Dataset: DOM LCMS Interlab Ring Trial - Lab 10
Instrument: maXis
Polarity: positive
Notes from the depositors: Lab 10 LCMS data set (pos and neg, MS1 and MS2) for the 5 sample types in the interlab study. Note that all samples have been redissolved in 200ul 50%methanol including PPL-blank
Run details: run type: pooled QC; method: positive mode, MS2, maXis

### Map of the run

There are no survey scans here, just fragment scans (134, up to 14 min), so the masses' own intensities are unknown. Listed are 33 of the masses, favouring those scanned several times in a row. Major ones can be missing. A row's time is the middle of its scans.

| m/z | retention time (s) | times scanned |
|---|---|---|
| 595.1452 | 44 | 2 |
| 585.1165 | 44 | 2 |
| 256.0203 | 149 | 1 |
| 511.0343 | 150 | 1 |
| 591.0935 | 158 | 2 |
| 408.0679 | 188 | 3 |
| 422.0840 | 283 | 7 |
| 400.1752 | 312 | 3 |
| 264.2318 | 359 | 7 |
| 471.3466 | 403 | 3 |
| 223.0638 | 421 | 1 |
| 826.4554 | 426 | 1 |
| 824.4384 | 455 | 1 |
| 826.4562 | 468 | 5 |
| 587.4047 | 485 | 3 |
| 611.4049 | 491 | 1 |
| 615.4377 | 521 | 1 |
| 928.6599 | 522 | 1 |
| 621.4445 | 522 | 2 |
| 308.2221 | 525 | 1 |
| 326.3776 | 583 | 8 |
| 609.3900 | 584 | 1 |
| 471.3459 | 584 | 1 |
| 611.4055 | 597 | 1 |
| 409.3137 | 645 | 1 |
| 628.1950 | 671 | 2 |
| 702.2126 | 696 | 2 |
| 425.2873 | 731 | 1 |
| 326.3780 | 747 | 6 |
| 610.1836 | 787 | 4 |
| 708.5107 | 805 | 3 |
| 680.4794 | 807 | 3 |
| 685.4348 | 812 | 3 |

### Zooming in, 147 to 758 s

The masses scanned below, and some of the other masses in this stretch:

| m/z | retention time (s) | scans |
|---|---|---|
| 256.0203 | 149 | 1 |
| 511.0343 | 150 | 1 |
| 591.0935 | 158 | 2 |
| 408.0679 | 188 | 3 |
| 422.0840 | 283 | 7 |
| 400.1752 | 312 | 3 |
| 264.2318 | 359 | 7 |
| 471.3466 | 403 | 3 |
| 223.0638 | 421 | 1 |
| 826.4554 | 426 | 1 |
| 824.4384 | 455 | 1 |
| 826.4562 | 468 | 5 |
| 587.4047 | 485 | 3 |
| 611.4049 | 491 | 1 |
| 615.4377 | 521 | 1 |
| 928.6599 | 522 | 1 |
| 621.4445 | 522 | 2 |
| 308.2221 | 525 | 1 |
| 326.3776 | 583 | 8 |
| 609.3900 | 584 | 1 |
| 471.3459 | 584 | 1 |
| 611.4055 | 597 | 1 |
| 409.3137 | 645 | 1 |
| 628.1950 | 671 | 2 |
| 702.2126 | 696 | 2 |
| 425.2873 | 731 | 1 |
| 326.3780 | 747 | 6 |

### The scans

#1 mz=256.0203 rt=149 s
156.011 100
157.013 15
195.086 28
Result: Likely Sulfathiazole, Nc1ccc(S(=O)(=O)Nc2nccs2)cc1 (C9H9N3O2S2, [M+H]+). Estimated probability 0.88. Likely class: Benzene and substituted derivatives.
Peaks:
  156.011: C6H6NO2S+ from *S(=O)(=O)c1ccc(N)cc1
Possible structures for C9H9N3O2S2 [M+H]+ (probability):
  88% Sulfathiazole, Nc1ccc(S(=O)(=O)Nc2nccs2)cc1
  12% none of these

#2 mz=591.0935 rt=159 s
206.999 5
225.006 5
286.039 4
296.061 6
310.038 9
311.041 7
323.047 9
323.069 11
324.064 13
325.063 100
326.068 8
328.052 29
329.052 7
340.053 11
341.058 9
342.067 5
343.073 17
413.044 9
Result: Candidate ion formulas, none certain: C21H23N2O18+, score 0.14.

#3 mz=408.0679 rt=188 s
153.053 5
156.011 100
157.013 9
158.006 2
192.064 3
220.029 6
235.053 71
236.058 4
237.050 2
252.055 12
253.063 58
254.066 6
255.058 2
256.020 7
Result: Tentative composition C17H18N3O5S2+. Estimated probability 0.66. Likely class: Benzene and substituted derivatives.
Peaks:
  153.053: C8H9O3+
  156.011: C6H6NO2S+
  235.053: C11H11N2O2S+ loss of C6H7NO3S
  252.055: C11H12N2O3S+•
  253.063: C11H13N2O3S+ loss of C6H5NO2S
  256.020: C9H10N3O2S2+ loss of C8H8O3

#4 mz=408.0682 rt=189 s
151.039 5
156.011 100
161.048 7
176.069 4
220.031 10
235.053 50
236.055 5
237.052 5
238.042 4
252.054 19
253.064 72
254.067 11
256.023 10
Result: Tentative composition C17H18N3O5S2+. Estimated probability 0.66. Likely class: Benzene and substituted derivatives.
Peaks:
  151.039: C8H7O3+
  156.011: C6H6NO2S+
  235.053: C11H11N2O2S+ loss of C6H7NO3S
  238.042: C13H8N3S+ loss of C4H10O5S
  253.064: C11H13N2O3S+ loss of C6H5NO2S

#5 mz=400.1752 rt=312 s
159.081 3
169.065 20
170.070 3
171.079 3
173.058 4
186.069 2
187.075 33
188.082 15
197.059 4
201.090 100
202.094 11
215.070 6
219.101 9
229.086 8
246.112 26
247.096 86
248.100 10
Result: Composition C22H26NO6+; not identified further. Estimated probability 0.91.
Peaks:
  169.065: C12H9O+
  187.075: C12H11O2+
  188.082: C12H12O2+•
  201.090: C13H13O2+ loss of C9H13NO4
  215.070: C13H11O3+ loss of C9H15NO3
  219.101: C13H15O3+ loss of C9H11NO3
  229.086: C14H13O3+ loss of C8H13NO3
  246.112: C14H16NO3+ loss of C8H10O3
  247.096: C14H15O4+ loss of C8H11NO2

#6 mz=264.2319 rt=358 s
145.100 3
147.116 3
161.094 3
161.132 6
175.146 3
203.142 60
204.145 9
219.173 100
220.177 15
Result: Composition C17H30NO+; not identified further. Estimated probability 1.00.
Peaks:
  161.132: C12H17+ loss of C5H13NO
  219.173: C15H23O+ loss of C2H7N

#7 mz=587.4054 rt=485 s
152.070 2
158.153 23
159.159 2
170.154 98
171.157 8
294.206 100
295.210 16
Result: Composition C34H55N2O6+; not identified further. Estimated probability 0.99.
Peaks:
  158.153: C9H20NO+
  170.154: C10H20NO+
  294.206: C17H28NO3+

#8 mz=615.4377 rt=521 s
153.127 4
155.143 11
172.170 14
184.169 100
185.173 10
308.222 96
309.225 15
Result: Composition C36H59N2O6+; not identified further. Estimated probability 0.99. Likely class: Phenols.
Peaks:
  153.127: C10H17O+
  155.143: C10H19O+
  172.170: C10H22NO+
  184.169: C11H22NO+
  308.222: C18H30NO3+

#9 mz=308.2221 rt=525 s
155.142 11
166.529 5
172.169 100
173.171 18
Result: Ion C18H30NO3+, likely [M+H]+ of C18H29NO3; structure open. Estimated probability 0.73.
Peaks:
  155.142: C10H19O+ loss of C8H11NO2
  172.169: C10H22NO+ loss of C8H8O2
Possible structures for C18H29NO3 [M+H]+ (probability):
  27% Dihydrocapsaicin, COc1cc(CNC(=O)CCCCCCC(C)C)ccc1O
  3% N-[(4-hydroxy-3-methoxyphenyl)methyl]-7-methylnonanamide, CCC(C)CCCCCC(=O)NCc1ccc(O)c(OC)c1
  70% none of these

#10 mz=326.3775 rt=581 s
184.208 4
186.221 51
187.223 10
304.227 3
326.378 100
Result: Didecyl-dimethylammonium, CCCCCCCCCC[N+](C)(C)CCCCCCCCCC or a close isomer (C22H48N, [M]+). Estimated probability 0.96. Likely class: Organonitrogen compounds.
Peaks:
  186.221: C12H28N+ loss of C10H20
  326.378: C22H48N+ precursor

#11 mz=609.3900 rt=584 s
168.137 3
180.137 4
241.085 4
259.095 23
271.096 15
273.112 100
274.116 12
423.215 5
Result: Tentatively COc1cc(CNC(=O)CCCCC=CC(C)C)cc(-c2cc(CNC(=O)CCCCC=CC(C)C)cc(OC)c2O)c1O (C36H52N2O6, [M+H]+). Estimated probability 0.54.
Peaks:
  241.085: C15H13O3+
  259.095: C15H15O4+
  271.096: C16H15O4+
  273.112: C16H17O4+
  423.215: C26H31O5+ loss of C10H22N2O
Possible structures for C36H52N2O6 [M+H]+ (probability):
  54% COc1cc(CNC(=O)CCCCC=CC(C)C)cc(-c2cc(CNC(=O)CCCCC=CC(C)C)cc(OC)c2O)c1O
  6% COc1c(O)ccc(CNC(=O)CCCCC=CC(C)C)c1-c1c(CNC(=O)CCCCC=CC(C)C)ccc(O)c1OC
  6% COc1cc(CNC(=O)CCCCC=CC(C)C)cc(-c2c(CNC(=O)CCCCC=CC(C)C)ccc(O)c2OC)c1O
  5% COc1cc(CNC(=O)CCCCC=CC(C)C)ccc1Oc1cc(CNC(=O)CCCCC=CC(C)C)cc(OC)c1O
  29% none of these

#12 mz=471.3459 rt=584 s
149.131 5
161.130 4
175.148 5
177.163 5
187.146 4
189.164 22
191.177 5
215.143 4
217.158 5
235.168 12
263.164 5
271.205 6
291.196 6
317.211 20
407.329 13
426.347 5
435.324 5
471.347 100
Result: Tentative: enoxolone (C30H46O4, [M+H]+), CC1(C(=O)O)CCC2(C)CCC3(C)C(=CC(=O)C4C5(C)CCC(O)C(C)(C)C5CCC43C)C2C1, or a close isomer. Could also be CC1(C(=O)O)CCC2(C)CCC3(C)C(=C2C1)CC(=O)C1C2(C)CCC(O)C(C)(C)C2CCC13C.
Peaks:
  175.148: C13H19+
  177.163: C13H21+
  189.164: C14H21+
  217.158: C15H21O+
  235.168: C15H23O2+
  263.164: C16H23O3+
  271.205: C19H27O+
  317.211: C20H29O3+ loss of C10H18O
  435.324: C30H43O2+ loss of 2 H2O
  471.347: C30H47O4+ precursor

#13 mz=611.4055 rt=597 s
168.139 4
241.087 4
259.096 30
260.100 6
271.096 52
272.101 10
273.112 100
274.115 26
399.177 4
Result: Likely 6'',7''-dihydro-5',5'''-dicapsaicin, COc1cc(CNC(=O)CCCCC=CC(C)C)cc(-c2cc(CNC(=O)CCCCCCC(C)C)cc(OC)c2O)c1O (C36H54N2O6, [M+H]+). Estimated probability 0.72. Likely class: Benzene and substituted derivatives.
Peaks:
  259.096: C15H15O4+
  271.096: C16H15O4+
  273.112: C16H17O4+
Possible structures for C36H54N2O6 [M+H]+ (probability):
  72% 6'',7''-dihydro-5',5'''-dicapsaicin, COc1cc(CNC(=O)CCCCC=CC(C)C)cc(-c2cc(CNC(=O)CCCCCCC(C)C)cc(OC)c2O)c1O
  28% none of these

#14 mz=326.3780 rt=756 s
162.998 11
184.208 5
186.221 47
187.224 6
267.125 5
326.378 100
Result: Composition C22H48N+; not identified further. Estimated probability 1.00.
Peaks:
  186.221: C12H28N+ loss of C10H20
  326.378: C22H48N+ precursor

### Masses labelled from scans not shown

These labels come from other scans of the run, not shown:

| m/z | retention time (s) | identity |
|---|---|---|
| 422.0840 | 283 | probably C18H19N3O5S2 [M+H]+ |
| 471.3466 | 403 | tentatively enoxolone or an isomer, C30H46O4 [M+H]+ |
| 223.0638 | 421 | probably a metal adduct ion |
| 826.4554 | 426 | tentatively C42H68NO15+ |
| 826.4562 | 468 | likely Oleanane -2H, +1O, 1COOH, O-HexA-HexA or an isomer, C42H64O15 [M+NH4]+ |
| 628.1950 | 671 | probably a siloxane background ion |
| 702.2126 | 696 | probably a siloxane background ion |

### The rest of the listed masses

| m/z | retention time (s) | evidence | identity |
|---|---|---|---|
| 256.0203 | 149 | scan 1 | likely Sulfathiazole, C9H9N3O2S2 [M+H]+, often an added standard |
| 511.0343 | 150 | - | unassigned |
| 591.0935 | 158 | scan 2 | unassigned |
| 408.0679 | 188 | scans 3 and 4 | tentatively C17H18N3O5S2+ |
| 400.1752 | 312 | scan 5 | C22H26NO6+ |
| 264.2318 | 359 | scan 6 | C17H30NO+ |
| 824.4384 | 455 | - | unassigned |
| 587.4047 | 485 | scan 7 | C34H55N2O6+ |
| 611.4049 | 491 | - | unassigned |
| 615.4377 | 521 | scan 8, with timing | probably [2M+H]+ of the molecule that gives 308.2221 (C18H29NO3) |
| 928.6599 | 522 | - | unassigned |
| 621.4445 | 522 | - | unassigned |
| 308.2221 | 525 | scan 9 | probably C18H29NO3 [M+H]+ |
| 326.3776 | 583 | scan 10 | Didecyl-dimethylammonium or an isomer, C22H48N [M]+, usually a lab contaminant |
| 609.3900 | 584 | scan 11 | tentatively COc1cc(CNC(=O)CCCCC=CC(C)C)cc(-c2cc(CNC(=O)CCCCC=CC(C)C)cc(OC)c2O)c1O, C36H52N2O6 [M+H]+ |
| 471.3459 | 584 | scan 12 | tentatively enoxolone or an isomer, C30H46O4 [M+H]+ |
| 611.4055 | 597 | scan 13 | likely 6'',7''-dihydro-5',5'''-dicapsaicin, C36H54N2O6 [M+H]+ |
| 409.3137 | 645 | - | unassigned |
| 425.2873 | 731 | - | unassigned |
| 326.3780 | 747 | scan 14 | C22H48N+ |

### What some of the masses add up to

- At 525 s, 2 masses probably come from one molecule, C18H29NO3: 308.2221 [M+H]+ and 615.4377 [2M+H]+.